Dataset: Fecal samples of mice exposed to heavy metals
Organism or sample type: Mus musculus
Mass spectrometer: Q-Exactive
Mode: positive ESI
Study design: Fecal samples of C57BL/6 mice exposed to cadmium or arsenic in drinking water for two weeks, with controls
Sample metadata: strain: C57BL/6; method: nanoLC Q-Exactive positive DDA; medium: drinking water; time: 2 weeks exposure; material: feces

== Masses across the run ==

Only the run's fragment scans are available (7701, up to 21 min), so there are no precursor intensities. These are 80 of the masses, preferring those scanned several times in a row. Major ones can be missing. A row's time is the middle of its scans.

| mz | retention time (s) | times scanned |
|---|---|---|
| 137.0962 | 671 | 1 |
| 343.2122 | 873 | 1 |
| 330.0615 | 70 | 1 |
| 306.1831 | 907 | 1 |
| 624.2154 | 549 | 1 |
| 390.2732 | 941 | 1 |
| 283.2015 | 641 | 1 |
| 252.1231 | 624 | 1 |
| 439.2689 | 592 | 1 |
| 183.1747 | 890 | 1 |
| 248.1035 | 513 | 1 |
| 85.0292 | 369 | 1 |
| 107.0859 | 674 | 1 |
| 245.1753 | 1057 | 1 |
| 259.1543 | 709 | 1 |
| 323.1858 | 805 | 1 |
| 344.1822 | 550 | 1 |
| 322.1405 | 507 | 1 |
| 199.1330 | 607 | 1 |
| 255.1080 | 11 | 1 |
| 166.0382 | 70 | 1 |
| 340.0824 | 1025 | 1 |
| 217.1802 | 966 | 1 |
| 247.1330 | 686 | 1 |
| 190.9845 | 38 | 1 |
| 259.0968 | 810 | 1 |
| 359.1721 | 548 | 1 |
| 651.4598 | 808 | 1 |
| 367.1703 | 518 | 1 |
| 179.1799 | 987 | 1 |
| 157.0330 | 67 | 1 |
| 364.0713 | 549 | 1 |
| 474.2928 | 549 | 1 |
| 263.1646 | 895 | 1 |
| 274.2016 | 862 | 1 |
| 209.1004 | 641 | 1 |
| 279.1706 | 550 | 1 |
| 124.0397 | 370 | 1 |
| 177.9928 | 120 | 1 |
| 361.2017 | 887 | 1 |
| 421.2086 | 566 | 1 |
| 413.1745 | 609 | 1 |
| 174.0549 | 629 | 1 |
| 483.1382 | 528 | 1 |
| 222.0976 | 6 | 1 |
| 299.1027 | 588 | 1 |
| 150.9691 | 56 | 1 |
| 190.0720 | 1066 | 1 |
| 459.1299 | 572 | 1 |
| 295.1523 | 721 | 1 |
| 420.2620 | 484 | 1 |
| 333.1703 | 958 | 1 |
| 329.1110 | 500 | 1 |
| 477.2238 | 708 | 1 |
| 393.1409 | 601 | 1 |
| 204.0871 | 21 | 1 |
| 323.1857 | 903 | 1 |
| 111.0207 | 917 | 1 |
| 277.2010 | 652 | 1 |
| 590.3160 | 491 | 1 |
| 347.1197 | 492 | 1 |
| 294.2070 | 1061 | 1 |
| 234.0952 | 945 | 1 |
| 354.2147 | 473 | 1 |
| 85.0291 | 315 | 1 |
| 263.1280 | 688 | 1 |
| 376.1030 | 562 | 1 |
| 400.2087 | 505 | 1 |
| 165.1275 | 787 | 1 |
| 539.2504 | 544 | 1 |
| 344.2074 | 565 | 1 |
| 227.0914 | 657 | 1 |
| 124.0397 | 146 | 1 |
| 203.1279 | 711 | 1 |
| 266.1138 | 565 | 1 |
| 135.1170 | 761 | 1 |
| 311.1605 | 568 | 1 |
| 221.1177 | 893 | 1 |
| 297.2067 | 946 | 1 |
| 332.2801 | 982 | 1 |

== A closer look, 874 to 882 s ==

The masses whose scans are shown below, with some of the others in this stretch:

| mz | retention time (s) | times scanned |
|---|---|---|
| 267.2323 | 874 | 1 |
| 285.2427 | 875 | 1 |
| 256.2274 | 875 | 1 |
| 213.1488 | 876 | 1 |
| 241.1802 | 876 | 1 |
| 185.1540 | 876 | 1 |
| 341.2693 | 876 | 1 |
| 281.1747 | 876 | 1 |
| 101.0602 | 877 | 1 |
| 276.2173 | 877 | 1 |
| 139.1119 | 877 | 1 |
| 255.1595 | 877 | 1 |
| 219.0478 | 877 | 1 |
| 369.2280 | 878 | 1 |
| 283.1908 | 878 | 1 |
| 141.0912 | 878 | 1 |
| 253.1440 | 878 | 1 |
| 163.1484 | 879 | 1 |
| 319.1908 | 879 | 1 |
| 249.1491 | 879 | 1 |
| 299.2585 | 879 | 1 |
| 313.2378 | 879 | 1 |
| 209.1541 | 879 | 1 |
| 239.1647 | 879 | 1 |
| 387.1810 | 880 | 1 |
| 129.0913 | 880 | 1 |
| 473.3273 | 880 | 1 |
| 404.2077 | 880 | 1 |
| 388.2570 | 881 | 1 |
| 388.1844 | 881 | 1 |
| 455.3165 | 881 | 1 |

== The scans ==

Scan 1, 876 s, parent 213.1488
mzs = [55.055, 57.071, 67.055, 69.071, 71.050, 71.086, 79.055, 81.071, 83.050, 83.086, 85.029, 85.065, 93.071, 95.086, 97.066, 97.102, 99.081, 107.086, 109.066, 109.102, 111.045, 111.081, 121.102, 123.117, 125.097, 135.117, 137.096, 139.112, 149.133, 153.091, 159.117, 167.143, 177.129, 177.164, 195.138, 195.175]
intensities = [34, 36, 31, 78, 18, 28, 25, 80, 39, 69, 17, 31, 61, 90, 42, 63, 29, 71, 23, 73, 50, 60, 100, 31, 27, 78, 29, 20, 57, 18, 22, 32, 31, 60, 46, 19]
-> Ion formula C12H21O3+; adduct and structure open.
Peak assignments:
  m/z 195.138 C12H19O2+ (H2O lost)
  m/z 177.129 C12H17O+ (2 H2O lost)
  m/z 167.143 C11H19O+ (CH2O2 lost)
  m/z 159.117 C12H15+ (3 H2O lost)
  m/z 153.091 C9H13O2+ (C3H8O lost)
  m/z 149.133 C11H17+ (CH2O2 + H2O lost)
  m/z 139.112 C9H15O+ (C3H6O2 lost)
  m/z 137.096 C9H13O+ (C3H8O2 lost)
  m/z 135.117 C10H15+ (C2H6O3 lost)
  m/z 125.097 C8H13O+ (C4H8O2 lost)
  m/z 123.117 C9H15+ (C3H6O3 lost)
  m/z 121.102 C9H13+ (C3H8O3 lost)
  m/z 111.081 C7H11O+ (C5H10O2 lost)
  m/z 111.045 C6H7O2+ (C6H14O lost)
  m/z 109.102 C8H13+ (C4H8O3 lost)
  m/z 109.066 C7H9O+ (C5H12O2 lost)
  m/z 107.086 C8H11+ (C4H10O3 lost)
  m/z 99.081 C6H11O+ (C6H10O2 lost)
  m/z 97.102 C7H13+ (C5H8O3 lost)
  m/z 97.066 C6H9O+ (C6H12O2 lost)
  m/z 95.086 C7H11+ (C5H10O3 lost)
  m/z 93.071 C7H9+ (C5H12O3 lost)
  m/z 85.065 C5H9O+ (C7H12O2 lost)
  m/z 85.029 C4H5O2+ (C8H16O lost)
  m/z 83.086 C6H11+ (C6H10O3 lost)
  m/z 83.050 C5H7O+ (C7H14O2 lost)
  m/z 81.071 C6H9+ (C6H12O3 lost)
  m/z 79.055 C6H7+ (C6H14O3 lost)
  m/z 71.086 C5H11+ (C7H10O3 lost)
  m/z 71.050 C4H7O+ (C8H14O2 lost)
  m/z 69.071 C5H9+ (C7H12O3 lost)
  m/z 67.055 C5H7+ (C7H14O3 lost)
  m/z 57.071 C4H9+ (C8H12O3 lost)
  m/z 55.055 C4H7+ (C8H14O3 lost)

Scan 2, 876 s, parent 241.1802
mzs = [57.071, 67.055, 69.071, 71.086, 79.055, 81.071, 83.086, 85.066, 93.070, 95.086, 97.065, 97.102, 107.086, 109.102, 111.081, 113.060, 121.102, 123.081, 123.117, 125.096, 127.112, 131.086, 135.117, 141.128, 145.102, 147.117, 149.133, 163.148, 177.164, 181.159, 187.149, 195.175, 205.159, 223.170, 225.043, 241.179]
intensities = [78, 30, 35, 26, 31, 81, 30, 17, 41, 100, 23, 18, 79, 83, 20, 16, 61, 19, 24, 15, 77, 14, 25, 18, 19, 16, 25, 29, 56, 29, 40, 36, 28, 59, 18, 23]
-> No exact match. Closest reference: 8-hydroxy-8-(3-octyloxiran-2-yl)octanoic acid, CCCCCCCCC1OC1C(O)CCCCCCC(=O)O ([M+H-H2O]+ 297.2424), shifted by -56.0626 (-C4H8). That gives C14H25O3+. The scaffold is a hypothesis.
Peak assignments:
  m/z 241.179 C14H25O3+ precursor
  m/z 223.170 C14H23O2+ (H2O lost)
  m/z 205.159 C14H21O+ (2 H2O lost)
  m/z 195.175 C13H23O+ (CH2O2 lost)
  m/z 187.149 C14H19+ (3 H2O lost)
  m/z 177.164 C13H21+ (CH2O2 + H2O lost)
  m/z 149.133 C11H17+ (C3H8O3 lost)
  m/z 147.117 C11H15+
  m/z 141.128 C9H17O+ (C5H8O2 lost)
  m/z 135.117 C10H15+ (C4H10O3 lost)
  m/z 131.086 C10H11+
  m/z 125.096 C8H13O+ (C6H12O2 lost)
  m/z 123.117 C9H15+ (C5H10O3 lost)
  m/z 123.081 C8H11O+ (C6H14O2 lost)
  m/z 121.102 C9H13+ (C5H12O3 lost)
  m/z 111.081 C7H11O+ (C7H14O2 lost)
  m/z 109.102 C8H13+ (C6H12O3 lost)
  m/z 107.086 C8H11+ (C6H14O3 lost)
  m/z 97.102 C7H13+ (C7H12O3 lost)
  m/z 97.065 C6H9O+ (C8H16O2 lost)
  m/z 95.086 C7H11+ (C7H14O3 lost)
  m/z 93.070 C7H9+ (C7H16O3 lost)
  m/z 85.066 C5H9O+ (C9H16O2 lost)
  m/z 83.086 C6H11+ (C8H14O3 lost)
  m/z 81.071 C6H9+ (C8H16O3 lost)
  m/z 79.055 C6H7+ (C8H18O3 lost)
  m/z 71.086 C5H11+ (C9H14O3 lost)
  m/z 69.071 C5H9+ (C9H16O3 lost)
  m/z 67.055 C5H7+ (C9H18O3 lost)
  m/z 57.071 C4H9+ (C10H16O3 lost)

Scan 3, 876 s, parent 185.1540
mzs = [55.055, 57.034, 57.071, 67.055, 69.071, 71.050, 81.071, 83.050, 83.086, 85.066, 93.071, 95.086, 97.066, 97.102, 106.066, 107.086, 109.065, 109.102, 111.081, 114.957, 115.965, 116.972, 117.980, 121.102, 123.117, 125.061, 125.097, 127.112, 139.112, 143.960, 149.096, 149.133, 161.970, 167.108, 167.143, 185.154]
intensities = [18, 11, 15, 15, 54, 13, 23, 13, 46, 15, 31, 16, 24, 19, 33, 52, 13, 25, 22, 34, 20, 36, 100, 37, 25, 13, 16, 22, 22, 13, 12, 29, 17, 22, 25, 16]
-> C11H21O2+; most likely C11H20O2 as [M+H]+. No structure assigned.
Peak assignments:
  m/z 185.154 C11H21O2+ precursor
  m/z 167.143 C11H19O+ (H2O lost)
  m/z 149.133 C11H17+ (2 H2O lost)
  m/z 139.112 C9H15O+ (C2H6O lost)
  m/z 127.112 C8H15O+ (C3H6O lost)
  m/z 125.097 C8H13O+ (C3H8O lost)
  m/z 123.117 C9H15+ (C2H6O2 lost)
  m/z 121.102 C9H13+
  m/z 111.081 C7H11O+ (C4H10O lost)
  m/z 109.102 C8H13+ (C3H8O2 lost)
  m/z 107.086 C8H11+
  m/z 97.102 C7H13+ (C4H8O2 lost)
  m/z 97.066 C6H9O+ (C5H12O lost)
  m/z 95.086 C7H11+ (C4H10O2 lost)
  m/z 93.071 C7H9+
  m/z 85.066 C5H9O+ (C6H12O lost)
  m/z 83.086 C6H11+ (C5H10O2 lost)
  m/z 83.050 C5H7O+ (C6H14O lost)
  m/z 81.071 C6H9+ (C5H12O2 lost)
  m/z 71.050 C4H7O+ (C7H14O lost)
  m/z 69.071 C5H9+ (C6H12O2 lost)
  m/z 67.055 C5H7+ (C6H14O2 lost)
  m/z 57.071 C4H9+ (C7H12O2 lost)
  m/z 57.034 C3H5O+ (C8H16O lost)
  m/z 55.055 C4H7+ (C7H14O2 lost)

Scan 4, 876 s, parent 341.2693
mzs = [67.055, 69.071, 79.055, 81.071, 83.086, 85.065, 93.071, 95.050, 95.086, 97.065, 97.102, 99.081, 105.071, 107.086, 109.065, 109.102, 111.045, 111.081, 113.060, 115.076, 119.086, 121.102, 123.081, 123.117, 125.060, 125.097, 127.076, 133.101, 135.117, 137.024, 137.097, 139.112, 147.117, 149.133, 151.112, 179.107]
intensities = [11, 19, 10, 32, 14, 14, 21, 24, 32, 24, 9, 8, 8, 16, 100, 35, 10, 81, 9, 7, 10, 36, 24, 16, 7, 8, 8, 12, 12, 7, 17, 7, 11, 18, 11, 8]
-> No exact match. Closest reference: methyl (2E,4E,8E)-7,13-dihydroxy-4,8,12-trimethyltetradeca-2,4,8-trienoate, COC(=O)C=CC(C)=CCC(O)C(C)=CCCC(C)C(C)O ([M+H]+ 311.2217), shifted by +30.0470 (+C2H6). So [M+H]+ of C20H36O4. The scaffold is a hypothesis.
Peak assignments:
  m/z 151.112 C10H15O+ (C10H22O3 lost)
  m/z 149.133 C11H17+ (C9H20O4 lost)
  m/z 147.117 C11H15+
  m/z 139.112 C9H15O+
  m/z 135.117 C10H15+
  m/z 133.101 C10H13+
  m/z 127.076 C7H11O2+
  m/z 125.097 C8H13O+
  m/z 123.117 C9H15+
  m/z 123.081 C8H11O+
  m/z 121.102 C9H13+
  m/z 119.086 C9H11+
  m/z 113.060 C6H9O2+
  m/z 111.081 C7H11O+
  m/z 109.102 C8H13+
  m/z 109.065 C7H9O+
  m/z 107.086 C8H11+
  m/z 105.071 C8H9+
  m/z 99.081 C6H11O+
  m/z 97.102 C7H13+
  m/z 97.065 C6H9O+
  m/z 95.086 C7H11+
  m/z 95.050 C6H7O+
  m/z 93.071 C7H9+
  m/z 85.065 C5H9O+
  m/z 83.086 C6H11+
  m/z 81.071 C6H9+
  m/z 79.055 C6H7+
  m/z 69.071 C5H9+
  m/z 67.055 C5H7+

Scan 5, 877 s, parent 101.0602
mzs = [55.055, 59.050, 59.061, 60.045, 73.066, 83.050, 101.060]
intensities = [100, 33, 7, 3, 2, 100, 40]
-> Ion formula C5H9O2+; adduct and structure open. May be an in-source fragment.
Peak assignments:
  m/z 101.060 C5H9O2+ precursor
  m/z 83.050 C5H7O+ (H2O lost)
  m/z 59.050 C3H7O+ (C2H2O lost)
  m/z 55.055 C4H7+ (CH2O2 lost)

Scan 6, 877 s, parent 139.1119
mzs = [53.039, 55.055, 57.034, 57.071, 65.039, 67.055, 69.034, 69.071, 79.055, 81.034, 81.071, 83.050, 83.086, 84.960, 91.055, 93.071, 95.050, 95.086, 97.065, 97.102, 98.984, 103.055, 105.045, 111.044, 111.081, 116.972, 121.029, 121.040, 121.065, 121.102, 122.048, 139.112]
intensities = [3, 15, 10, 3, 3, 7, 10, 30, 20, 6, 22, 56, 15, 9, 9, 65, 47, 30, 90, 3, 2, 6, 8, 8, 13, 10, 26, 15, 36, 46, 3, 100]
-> Ion formula C9H15O+; adduct and structure open.
Peak assignments:
  m/z 139.112 C9H15O+ precursor
  m/z 121.102 C9H13+ (H2O lost)
  m/z 111.081 C7H11O+ (C2H4 lost)
  m/z 97.065 C6H9O+ (C3H6 lost)
  m/z 95.086 C7H11+ (C2H4O lost)
  m/z 95.050 C6H7O+ (C3H8 lost)
  m/z 93.071 C7H9+ (C2H6O lost)
  m/z 91.055 C7H7+
  m/z 83.086 C6H11+ (C3H4O lost)
  m/z 83.050 C5H7O+ (C4H8 lost)
  m/z 81.071 C6H9+ (C3H6O lost)
  m/z 81.034 C5H5O+ (C4H10 lost)
  m/z 79.055 C6H7+ (C3H8O lost)
  m/z 69.071 C5H9+ (C4H6O lost)
  m/z 69.034 C4H5O+ (C5H10 lost)
  m/z 67.055 C5H7+ (C4H8O lost)
  m/z 57.034 C3H5O+ (C6H10 lost)
  m/z 55.055 C4H7+ (C5H8O lost)

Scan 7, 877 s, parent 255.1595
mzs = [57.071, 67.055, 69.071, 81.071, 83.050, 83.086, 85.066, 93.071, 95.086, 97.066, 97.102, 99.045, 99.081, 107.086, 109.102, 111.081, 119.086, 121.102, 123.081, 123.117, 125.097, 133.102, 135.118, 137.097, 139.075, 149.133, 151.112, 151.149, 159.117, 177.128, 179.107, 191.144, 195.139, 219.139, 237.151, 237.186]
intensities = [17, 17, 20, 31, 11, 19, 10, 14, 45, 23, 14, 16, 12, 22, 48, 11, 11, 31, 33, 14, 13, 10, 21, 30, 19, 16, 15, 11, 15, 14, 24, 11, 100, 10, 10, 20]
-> C14H23O4+; most likely C14H22O4 as [M+H]+. No structure assigned.
Peak assignments:
  m/z 237.151 C14H21O3+ (H2O lost)
  m/z 219.139 C14H19O2+ (2 H2O lost)
  m/z 195.139 C12H19O2+ (C2H4O2 lost)
  m/z 191.144 C13H19O+ (CH2O2 + H2O lost)
  m/z 179.107 C11H15O2+ (C3H8O2 lost)
  m/z 177.128 C12H17O+ (C2H6O3 lost)
  m/z 159.117 C12H15+
  m/z 151.149 C11H19+ (C3H4O4 lost)
  m/z 151.112 C10H15O+ (C4H8O3 lost)
  m/z 149.133 C11H17+ (C3H6O4 lost)
  m/z 139.075 C8H11O2+ (C6H12O2 lost)
  m/z 137.097 C9H13O+ (C5H10O3 lost)
  m/z 135.118 C10H15+ (C4H8O4 lost)
  m/z 133.102 C10H13+ (C4H10O4 lost)
  m/z 125.097 C8H13O+ (C6H10O3 lost)
  m/z 123.117 C9H15+ (C5H8O4 lost)
  m/z 123.081 C8H11O+ (C6H12O3 lost)
  m/z 121.102 C9H13+ (C5H10O4 lost)
  m/z 119.086 C9H11+ (C5H12O4 lost)
  m/z 111.081 C7H11O+ (C7H12O3 lost)
  m/z 109.102 C8H13+ (C6H10O4 lost)
  m/z 107.086 C8H11+ (C6H12O4 lost)
  m/z 99.081 C6H11O+ (C8H12O3 lost)
  m/z 99.045 C5H7O2+ (C9H16O2 lost)
  m/z 97.102 C7H13+ (C7H10O4 lost)
  m/z 97.066 C6H9O+ (C8H14O3 lost)
  m/z 95.086 C7H11+ (C7H12O4 lost)
  m/z 93.071 C7H9+ (C7H14O4 lost)
  m/z 85.066 C5H9O+ (C9H14O3 lost)
  m/z 83.086 C6H11+ (C8H12O4 lost)
  m/z 83.050 C5H7O+ (C9H16O3 lost)
  m/z 81.071 C6H9+ (C8H14O4 lost)
  m/z 69.071 C5H9+ (C9H14O4 lost)
  m/z 67.055 C5H7+ (C9H16O4 lost)
  m/z 57.071 C4H9+ (C10H14O4 lost)

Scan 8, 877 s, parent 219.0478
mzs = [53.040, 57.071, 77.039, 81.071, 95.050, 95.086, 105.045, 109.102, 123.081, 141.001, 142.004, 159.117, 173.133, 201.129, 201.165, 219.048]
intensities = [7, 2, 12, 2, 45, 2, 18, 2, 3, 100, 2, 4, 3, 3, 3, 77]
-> Likely Diphenylsulfone, O=S(=O)(c1ccccc1)c1ccccc1 (C12H10O2S, [M+H]+).
Chance of each structure for C12H10O2S [M+H]+:
  Diphenylsulfone, O=S(=O)(c1ccccc1)c1ccccc1: 0.73
  none of these: 0.27
Peak assignments:
  m/z 219.048 C12H11O2S+ precursor
  m/z 141.001 C6H5O2S+ (*S(=O)(=O)c1ccccc1)
  m/z 95.050 C6H7O+ (C6H4OS lost)
  m/z 77.039 C6H5+ phenyl
  m/z 53.040 C4H5+ (C8H6O2S lost)

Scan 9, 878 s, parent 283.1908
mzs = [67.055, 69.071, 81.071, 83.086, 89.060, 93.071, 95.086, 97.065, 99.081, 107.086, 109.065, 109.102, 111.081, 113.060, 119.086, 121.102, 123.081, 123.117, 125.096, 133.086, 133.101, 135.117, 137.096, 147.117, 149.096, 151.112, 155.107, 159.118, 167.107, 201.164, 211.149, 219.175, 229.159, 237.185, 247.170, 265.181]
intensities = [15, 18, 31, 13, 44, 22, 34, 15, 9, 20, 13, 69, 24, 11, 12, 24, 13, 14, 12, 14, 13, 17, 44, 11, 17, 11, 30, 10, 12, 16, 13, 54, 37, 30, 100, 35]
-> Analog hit: FA 18:2;O3 | [M+H-H2O]+ | delta -28.0313 | -C2H4. That gives C16H27O4+. The formula is firmer than the structure.
Peak assignments:
  m/z 265.181 C16H25O3+ (H2O lost)
  m/z 247.170 C16H23O2+ (2 H2O lost)
  m/z 229.159 C16H21O+ (3 H2O lost)
  m/z 211.149 C16H19+
  m/z 201.164 C15H21+
  m/z 167.107 C10H15O2+ (C6H12O2 lost)
  m/z 151.112 C10H15O+ (C6H12O3 lost)
  m/z 149.096 C10H13O+ (C6H14O3 lost)
  m/z 147.117 C11H15+ (C5H12O4 lost)
  m/z 137.096 C9H13O+ (C7H14O3 lost)
  m/z 135.117 C10H15+ (C6H12O4 lost)
  m/z 133.101 C10H13+ (C6H14O4 lost)
  m/z 125.096 C8H13O+ (C8H14O3 lost)
  m/z 123.117 C9H15+ (C7H12O4 lost)
  m/z 123.081 C8H11O+ (C8H16O3 lost)
  m/z 121.102 C9H13+ (C7H14O4 lost)
  m/z 119.086 C9H11+ (C7H16O4 lost)
  m/z 111.081 C7H11O+ (C9H16O3 lost)
  m/z 109.102 C8H13+ (C8H14O4 lost)
  m/z 109.065 C7H9O+ (C9H18O3 lost)
  m/z 107.086 C8H11+ (C8H16O4 lost)
  m/z 97.065 C6H9O+ (C10H18O3 lost)
  m/z 95.086 C7H11+ (C9H16O4 lost)
  m/z 93.071 C7H9+ (C9H18O4 lost)
  m/z 83.086 C6H11+
  m/z 81.071 C6H9+
  m/z 69.071 C5H9+
  m/z 67.055 C5H7+

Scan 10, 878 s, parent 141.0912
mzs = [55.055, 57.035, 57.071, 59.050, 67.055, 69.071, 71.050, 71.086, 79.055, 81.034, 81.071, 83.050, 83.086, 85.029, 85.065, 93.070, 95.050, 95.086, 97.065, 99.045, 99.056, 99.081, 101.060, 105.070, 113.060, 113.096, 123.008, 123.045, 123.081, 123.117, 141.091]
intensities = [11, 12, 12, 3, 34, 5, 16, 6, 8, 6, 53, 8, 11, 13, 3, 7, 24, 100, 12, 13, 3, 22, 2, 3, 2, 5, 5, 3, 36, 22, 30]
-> Ion formula C8H13O2+; adduct and structure open.
Peak assignments:
  m/z 141.091 C8H13O2+ precursor
  m/z 123.081 C8H11O+ (H2O lost)
  m/z 113.096 C7H13O+ (CO lost)
  m/z 99.081 C6H11O+ (C2H2O lost)
  m/z 99.045 C5H7O2+ (C3H6 lost)
  m/z 97.065 C6H9O+ (C2H4O lost)
  m/z 95.086 C7H11+ (CH2O2 lost)
  m/z 95.050 C6H7O+ (C2H6O lost)
  m/z 93.070 C7H9+ (CH4O2 lost)
  m/z 85.029 C4H5O2+ (C4H8 lost)
  m/z 83.086 C6H11+ (C2H2O2 lost)
  m/z 83.050 C5H7O+ (C3H6O lost)
  m/z 81.071 C6H9+ (C2H4O2 lost)
  m/z 81.034 C5H5O+ (C3H8O lost)
  m/z 79.055 C6H7+ (C2H6O2 lost)
  m/z 71.086 C5H11+ (C3H2O2 lost)
  m/z 71.050 C4H7O+ (C4H6O lost)
  m/z 69.071 C5H9+ (C3H4O2 lost)
  m/z 67.055 C5H7+ (C3H6O2 lost)
  m/z 57.071 C4H9+ (C4H4O2 lost)
  m/z 57.035 C3H5O+ (C5H8O lost)
  m/z 55.055 C4H7+ (C4H6O2 lost)

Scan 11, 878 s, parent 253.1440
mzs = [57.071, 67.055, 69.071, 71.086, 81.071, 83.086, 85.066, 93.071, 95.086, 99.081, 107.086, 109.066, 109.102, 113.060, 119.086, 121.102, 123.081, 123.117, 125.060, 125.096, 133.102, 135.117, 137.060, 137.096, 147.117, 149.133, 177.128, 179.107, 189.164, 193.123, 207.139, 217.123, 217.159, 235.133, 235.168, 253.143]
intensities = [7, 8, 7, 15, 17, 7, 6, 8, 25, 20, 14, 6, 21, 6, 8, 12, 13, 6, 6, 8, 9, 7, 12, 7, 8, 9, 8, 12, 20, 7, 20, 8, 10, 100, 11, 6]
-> C14H21O4+; most likely C14H20O4 as [M+H]+. No structure assigned.
Chance of each structure for C14H20O4 [M+H]+:
  2-(3,4-dihydroxyphenyl)ethyl hexanoate, CCCCCC(=O)OCCc1ccc(O)c(O)c1: 0.05
  (4-hydroxy-3-methoxyphenyl)methyl hexanoate, CCCCCC(=O)OCc1ccc(O)c(OC)c1: 0.03
  none of these: 0.92
Peak assignments:
  m/z 253.143 C14H21O4+ precursor
  m/z 235.133 C14H19O3+ (H2O lost)
  m/z 217.123 C14H17O2+ (2 H2O lost)
  m/z 207.139 C13H19O2+ (CH2O2 lost)
  m/z 193.123 C12H17O2+ (C2H4O2 lost)
  m/z 179.107 C11H15O2+ (C3H6O2 lost)
  m/z 177.128 C12H17O+ (C2H4O3 lost)
  m/z 149.133 C11H17+ (C3H4O4 lost)
  m/z 147.117 C11H15+ (C3H6O4 lost)
  m/z 137.096 C9H13O+ (C5H8O3 lost)
  m/z 137.060 C8H9O2+ (C6H12O2 lost)
  m/z 135.117 C10H15+ (C4H6O4 lost)
  m/z 133.102 C10H13+ (C4H8O4 lost)
  m/z 125.096 C8H13O+ (C6H8O3 lost)
  m/z 125.060 C7H9O2+ (C7H12O2 lost)
  m/z 123.117 C9H15+ (C5H6O4 lost)
  m/z 123.081 C8H11O+ (C6H10O3 lost)
  m/z 121.102 C9H13+ (C5H8O4 lost)
  m/z 119.086 C9H11+ (C5H10O4 lost)
  m/z 113.060 C6H9O2+ (C8H12O2 lost)
  m/z 109.102 C8H13+ (C6H8O4 lost)
  m/z 109.066 C7H9O+ (C7H12O3 lost)
  m/z 107.086 C8H11+ (C6H10O4 lost)
  m/z 99.081 C6H11O+ (C8H10O3 lost)
  m/z 95.086 C7H11+ (C7H10O4 lost)
  m/z 93.071 C7H9+ (C7H12O4 lost)
  m/z 85.066 C5H9O+ (C9H12O3 lost)
  m/z 83.086 C6H11+ (C8H10O4 lost)
  m/z 81.071 C6H9+ (C8H12O4 lost)
  m/z 71.086 C5H11+ (C9H10O4 lost)
  m/z 69.071 C5H9+ (C9H12O4 lost)
  m/z 67.055 C5H7+ (C9H14O4 lost)
  m/z 57.071 C4H9+ (C10H12O4 lost)

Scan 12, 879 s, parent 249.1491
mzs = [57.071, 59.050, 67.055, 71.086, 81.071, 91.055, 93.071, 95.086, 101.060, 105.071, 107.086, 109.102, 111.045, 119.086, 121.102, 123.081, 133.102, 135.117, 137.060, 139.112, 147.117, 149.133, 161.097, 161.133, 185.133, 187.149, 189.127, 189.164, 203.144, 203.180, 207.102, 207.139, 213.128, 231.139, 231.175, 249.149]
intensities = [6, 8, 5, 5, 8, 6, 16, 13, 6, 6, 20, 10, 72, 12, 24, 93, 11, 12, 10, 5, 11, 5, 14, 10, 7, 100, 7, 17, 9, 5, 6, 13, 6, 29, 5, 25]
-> Ion formula C15H21O3+; adduct and structure open.
Peak assignments:
  m/z 249.149 C15H21O3+ precursor
  m/z 231.139 C15H19O2+ (H2O lost)
  m/z 213.128 C15H17O+ (2 H2O lost)
  m/z 207.139 C13H19O2+ (C2H2O lost)
  m/z 207.102 C12H15O3+ (C3H6 lost)
  m/z 203.144 C14H19O+ (CH2O2 lost)
  m/z 189.127 C13H17O+ (C2H4O2 lost)
  m/z 187.149 C14H19+ (CH2O3 lost)
  m/z 185.133 C14H17+ (CH2O2 + H2O lost)
  m/z 161.133 C12H17+ (C3H4O3 lost)
  m/z 161.097 C11H13O+ (C4H8O2 lost)
  m/z 149.133 C11H17+ (C4H4O3 lost)
  m/z 147.117 C11H15+ (C4H6O3 lost)
  m/z 139.112 C9H15O+ (C6H6O2 lost)
  m/z 137.060 C8H9O2+ (C7H12O lost)
  m/z 135.117 C10H15+ (C5H6O3 lost)
  m/z 133.102 C10H13+ (C5H8O3 lost)
  m/z 123.081 C8H11O+ (C7H10O2 lost)
  m/z 121.102 C9H13+ (C6H8O3 lost)
  m/z 119.086 C9H11+ (C6H10O3 lost)
  m/z 111.045 C6H7O2+ (C9H14O lost)
  m/z 109.102 C8H13+ (C7H8O3 lost)
  m/z 107.086 C8H11+ (C7H10O3 lost)
  m/z 105.071 C8H9+ (C7H12O3 lost)
  m/z 101.060 C5H9O2+ (C10H12O lost)
  m/z 95.086 C7H11+ (C8H10O3 lost)
  m/z 93.071 C7H9+ (C8H12O3 lost)
  m/z 91.055 C7H7+ (C8H14O3 lost)
  m/z 81.071 C6H9+ (C9H12O3 lost)
  m/z 71.086 C5H11+ (C10H10O3 lost)
  m/z 67.055 C5H7+ (C10H14O3 lost)
  m/z 59.050 C3H7O+ (C12H14O2 lost)
  m/z 57.071 C4H9+ (C11H12O3 lost)

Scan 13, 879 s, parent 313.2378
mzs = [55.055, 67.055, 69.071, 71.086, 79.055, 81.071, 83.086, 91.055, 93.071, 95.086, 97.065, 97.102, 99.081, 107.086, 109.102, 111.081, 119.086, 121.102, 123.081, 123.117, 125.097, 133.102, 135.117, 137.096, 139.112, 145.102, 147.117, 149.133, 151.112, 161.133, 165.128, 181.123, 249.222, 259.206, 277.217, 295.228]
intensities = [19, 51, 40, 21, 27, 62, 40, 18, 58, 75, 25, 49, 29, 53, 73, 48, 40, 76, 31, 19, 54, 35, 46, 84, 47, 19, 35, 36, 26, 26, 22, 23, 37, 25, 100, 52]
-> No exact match. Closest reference: FA 18:2;O3 ([M+H-H2O]+ 311.2217), shifted by +2.0157 (+H2). That gives C18H33O4+. Reads as two more hydrogens (a reduced form). The formula is firmer than the structure.
Peak assignments:
  m/z 295.228 C18H31O3+ (H2O lost)
  m/z 277.217 C18H29O2+ (2 H2O lost)
  m/z 259.206 C18H27O+ (3 H2O lost)
  m/z 165.128 C11H17O+ (C7H16O3 lost)
  m/z 161.133 C12H17+
  m/z 151.112 C10H15O+ (C8H18O3 lost)
  m/z 149.133 C11H17+ (C7H16O4 lost)
  m/z 147.117 C11H15+
  m/z 145.102 C11H13+
  m/z 139.112 C9H15O+ (C9H18O3 lost)
  m/z 137.096 C9H13O+ (C9H20O3 lost)
  m/z 135.117 C10H15+ (C8H18O4 lost)
  m/z 133.102 C10H13+
  m/z 125.097 C8H13O+ (C10H20O3 lost)
  m/z 123.117 C9H15+ (C9H18O4 lost)
  m/z 123.081 C8H11O+ (C10H22O3 lost)
  m/z 121.102 C9H13+ (C9H20O4 lost)
  m/z 119.086 C9H11+
  m/z 111.081 C7H11O+
  m/z 109.102 C8H13+
  m/z 107.086 C8H11+
  m/z 99.081 C6H11O+
  m/z 97.102 C7H13+
  m/z 97.065 C6H9O+
  m/z 95.086 C7H11+
  m/z 93.071 C7H9+
  m/z 91.055 C7H7+
  m/z 83.086 C6H11+
  m/z 81.071 C6H9+
  m/z 79.055 C6H7+
  m/z 71.086 C5H11+
  m/z 69.071 C5H9+
  m/z 67.055 C5H7+
  m/z 55.055 C4H7+

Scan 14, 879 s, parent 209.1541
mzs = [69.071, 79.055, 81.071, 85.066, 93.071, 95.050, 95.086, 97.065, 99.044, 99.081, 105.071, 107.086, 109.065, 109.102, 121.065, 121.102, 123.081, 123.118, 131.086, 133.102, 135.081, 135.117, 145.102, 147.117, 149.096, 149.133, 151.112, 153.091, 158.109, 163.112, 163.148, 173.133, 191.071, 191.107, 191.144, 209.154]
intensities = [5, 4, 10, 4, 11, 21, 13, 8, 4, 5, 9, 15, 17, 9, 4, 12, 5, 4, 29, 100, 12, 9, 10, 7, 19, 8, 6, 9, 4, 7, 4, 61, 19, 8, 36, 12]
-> Ion formula C13H21O2+; adduct and structure open.
Peak assignments:
  m/z 209.154 C13H21O2+ precursor
  m/z 191.144 C13H19O+ (H2O lost)
  m/z 173.133 C13H17+ (2 H2O lost)
  m/z 163.148 C12H19+ (CH2O2 lost)
  m/z 163.112 C11H15O+ (C2H6O lost)
  m/z 153.091 C9H13O2+ (C4H8 lost)
  m/z 151.112 C10H15O+ (C3H6O lost)
  m/z 149.133 C11H17+ (C2H4O2 lost)
  m/z 149.096 C10H13O+ (C3H8O lost)
  m/z 147.117 C11H15+ (C2H6O2 lost)
  m/z 145.102 C11H13+
  m/z 135.117 C10H15+ (C3H6O2 lost)
  m/z 135.081 C9H11O+ (C4H10O lost)
  m/z 133.102 C10H13+ (C3H8O2 lost)
  m/z 131.086 C10H11+
  m/z 123.081 C8H11O+ (C5H10O lost)
  m/z 121.102 C9H13+ (C4H8O2 lost)
  m/z 121.065 C8H9O+ (C5H12O lost)
  m/z 109.102 C8H13+ (C5H8O2 lost)
  m/z 109.065 C7H9O+ (C6H12O lost)
  m/z 107.086 C8H11+ (C5H10O2 lost)
  m/z 105.071 C8H9+ (C5H12O2 lost)
  m/z 99.081 C6H11O+ (C7H10O lost)
  m/z 99.044 C5H7O2+ (C8H14 lost)
  m/z 97.065 C6H9O+ (C7H12O lost)
  m/z 95.086 C7H11+ (C6H10O2 lost)
  m/z 95.050 C6H7O+ (C7H14O lost)
  m/z 93.071 C7H9+ (C6H12O2 lost)
  m/z 81.071 C6H9+ (C7H12O2 lost)
  m/z 69.071 C5H9+ (C8H12O2 lost)

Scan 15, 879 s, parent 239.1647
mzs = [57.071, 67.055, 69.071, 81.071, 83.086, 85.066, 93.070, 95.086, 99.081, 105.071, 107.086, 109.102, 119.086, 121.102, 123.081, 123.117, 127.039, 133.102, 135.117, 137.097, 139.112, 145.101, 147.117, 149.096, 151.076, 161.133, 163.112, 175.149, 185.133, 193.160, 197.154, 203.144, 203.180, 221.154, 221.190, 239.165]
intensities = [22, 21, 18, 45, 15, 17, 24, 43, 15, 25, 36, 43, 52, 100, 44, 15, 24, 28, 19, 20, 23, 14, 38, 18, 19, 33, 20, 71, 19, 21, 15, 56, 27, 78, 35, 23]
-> Ion formula C14H23O3+; adduct and structure open.
Peak assignments:
  m/z 239.165 C14H23O3+ precursor
  m/z 221.154 C14H21O2+ (H2O lost)
  m/z 203.144 C14H19O+ (2 H2O lost)
  m/z 197.154 C12H21O2+ (C2H2O lost)
  m/z 193.160 C13H21O+ (CH2O2 lost)
  m/z 185.133 C14H17+ (3 H2O lost)
  m/z 175.149 C13H19+ (CH2O2 + H2O lost)
  m/z 163.112 C11H15O+ (C3H8O2 lost)
  m/z 161.133 C12H17+ (C2H6O3 lost)
  m/z 151.076 C9H11O2+ (C5H12O lost)
  m/z 149.096 C10H13O+ (C4H10O2 lost)
  m/z 147.117 C11H15+ (C3H8O3 lost)
  m/z 145.101 C11H13+
  m/z 139.112 C9H15O+ (C5H8O2 lost)
  m/z 137.097 C9H13O+ (C5H10O2 lost)
  m/z 135.117 C10H15+ (C4H8O3 lost)
  m/z 133.102 C10H13+ (C4H10O3 lost)
  m/z 127.039 C6H7O3+ (C8H16 lost)
  m/z 123.117 C9H15+ (C5H8O3 lost)
  m/z 123.081 C8H11O+ (C6H12O2 lost)
  m/z 121.102 C9H13+ (C5H10O3 lost)
  m/z 119.086 C9H11+ (C5H12O3 lost)
  m/z 109.102 C8H13+ (C6H10O3 lost)
  m/z 107.086 C8H11+ (C6H12O3 lost)
  m/z 105.071 C8H9+ (C6H14O3 lost)
  m/z 99.081 C6H11O+ (C8H12O2 lost)
  m/z 95.086 C7H11+ (C7H12O3 lost)
  m/z 93.070 C7H9+ (C7H14O3 lost)
  m/z 85.066 C5H9O+ (C9H14O2 lost)
  m/z 83.086 C6H11+ (C8H12O3 lost)
  m/z 81.071 C6H9+ (C8H14O3 lost)
  m/z 69.071 C5H9+ (C9H14O3 lost)
  m/z 67.055 C5H7+ (C9H16O3 lost)
  m/z 57.071 C4H9+ (C10H14O3 lost)

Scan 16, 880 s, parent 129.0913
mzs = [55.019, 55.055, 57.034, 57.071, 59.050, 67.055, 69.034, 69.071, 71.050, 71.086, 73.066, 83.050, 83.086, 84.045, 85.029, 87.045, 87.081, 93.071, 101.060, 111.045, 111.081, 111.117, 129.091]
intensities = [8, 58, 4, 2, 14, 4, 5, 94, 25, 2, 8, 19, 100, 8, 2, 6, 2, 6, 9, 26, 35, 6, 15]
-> C7H13O2+; most likely C7H12O2 as [M+H]+. No structure assigned.
Peak assignments:
  m/z 129.091 C7H13O2+ precursor
  m/z 111.081 C7H11O+ (H2O lost)
  m/z 101.060 C5H9O2+ (C2H4 lost)
  m/z 93.071 C7H9+ (2 H2O lost)
  m/z 87.045 C4H7O2+ (C3H6 lost)
  m/z 83.086 C6H11+ (CH2O2 lost)
  m/z 83.050 C5H7O+ (C2H6O lost)
  m/z 73.066 C4H9O+ (C3H4O lost)
  m/z 71.050 C4H7O+ (C3H6O lost)
  m/z 69.071 C5H9+ (C2H4O2 lost)
  m/z 69.034 C4H5O+ (C3H8O lost)
  m/z 59.050 C3H7O+ (C4H6O lost)
  m/z 57.034 C3H5O+ (C4H8O lost)
  m/z 55.055 C4H7+ (C3H6O2 lost)
  m/z 55.019 C3H3O+ (C4H10O lost)

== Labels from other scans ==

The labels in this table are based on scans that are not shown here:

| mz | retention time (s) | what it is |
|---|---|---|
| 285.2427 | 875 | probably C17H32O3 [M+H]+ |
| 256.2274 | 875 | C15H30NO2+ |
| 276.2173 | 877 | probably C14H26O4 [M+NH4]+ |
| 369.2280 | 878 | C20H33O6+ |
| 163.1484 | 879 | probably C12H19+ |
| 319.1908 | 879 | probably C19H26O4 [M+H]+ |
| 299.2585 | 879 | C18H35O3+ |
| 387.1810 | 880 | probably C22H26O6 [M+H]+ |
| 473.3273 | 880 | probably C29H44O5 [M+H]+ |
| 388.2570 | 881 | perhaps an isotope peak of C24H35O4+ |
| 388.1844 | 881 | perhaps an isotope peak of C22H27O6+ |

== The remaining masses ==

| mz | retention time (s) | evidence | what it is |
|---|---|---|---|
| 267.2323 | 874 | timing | probably [M+H-H2O]+ of the molecule that gives 285.2427 (C17H32O3) |
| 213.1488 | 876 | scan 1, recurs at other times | C12H21O3+ (perhaps background, or a peak's tail) |
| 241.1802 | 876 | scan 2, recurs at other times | C14H25O3+ (perhaps background, or a peak's tail) |
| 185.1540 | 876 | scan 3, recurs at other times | probably C11H20O2 [M+H]+ (perhaps background, or a peak's tail) |
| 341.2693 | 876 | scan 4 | probably C20H36O4 [M+H]+ |
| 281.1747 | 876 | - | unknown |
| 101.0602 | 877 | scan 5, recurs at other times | C5H9O2+ (perhaps background, or a peak's tail) |
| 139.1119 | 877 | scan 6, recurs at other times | C9H15O+ (perhaps background, or a peak's tail) |
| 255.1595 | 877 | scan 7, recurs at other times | probably C14H22O4 [M+H]+ (perhaps background, or a peak's tail) |
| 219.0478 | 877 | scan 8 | likely Diphenylsulfone, C12H10O2S [M+H]+, usually a lab contaminant |
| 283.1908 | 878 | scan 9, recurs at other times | C16H27O4+ (perhaps background, or a peak's tail) |
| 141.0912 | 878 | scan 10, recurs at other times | C8H13O2+ (perhaps background, or a peak's tail) |
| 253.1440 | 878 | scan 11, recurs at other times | probably C14H20O4 [M+H]+ (perhaps background, or a peak's tail) |
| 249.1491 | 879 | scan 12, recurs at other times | C15H21O3+ (perhaps background, or a peak's tail) |
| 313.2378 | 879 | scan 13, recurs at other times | C18H33O4+ (perhaps background, or a peak's tail) |
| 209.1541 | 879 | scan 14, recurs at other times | C13H21O2+ (perhaps background, or a peak's tail) |
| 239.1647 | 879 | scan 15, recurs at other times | C14H23O3+ (perhaps background, or a peak's tail) |
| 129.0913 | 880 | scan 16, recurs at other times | probably C7H12O2 [M+H]+ (perhaps background, or a peak's tail) |
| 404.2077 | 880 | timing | probably [M+NH4]+ of the molecule that gives 387.1810 (C22H26O6) |
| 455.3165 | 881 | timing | probably [M+H-H2O]+ of the molecule that gives 473.3273 (C29H44O5) |

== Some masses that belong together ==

- At 875 s, 2 masses probably come from one molecule, C17H32O3: 285.2427 [M+H]+ and 267.2323 [M+H-H2O]+.
- At 880 s, 2 masses probably come from one molecule, C22H26O6: 387.1810 [M+H]+ and 404.2077 [M+NH4]+.
- At 880 s, 2 masses probably come from one molecule, C29H44O5: 473.3273 [M+H]+ and 455.3165 [M+H-H2O]+.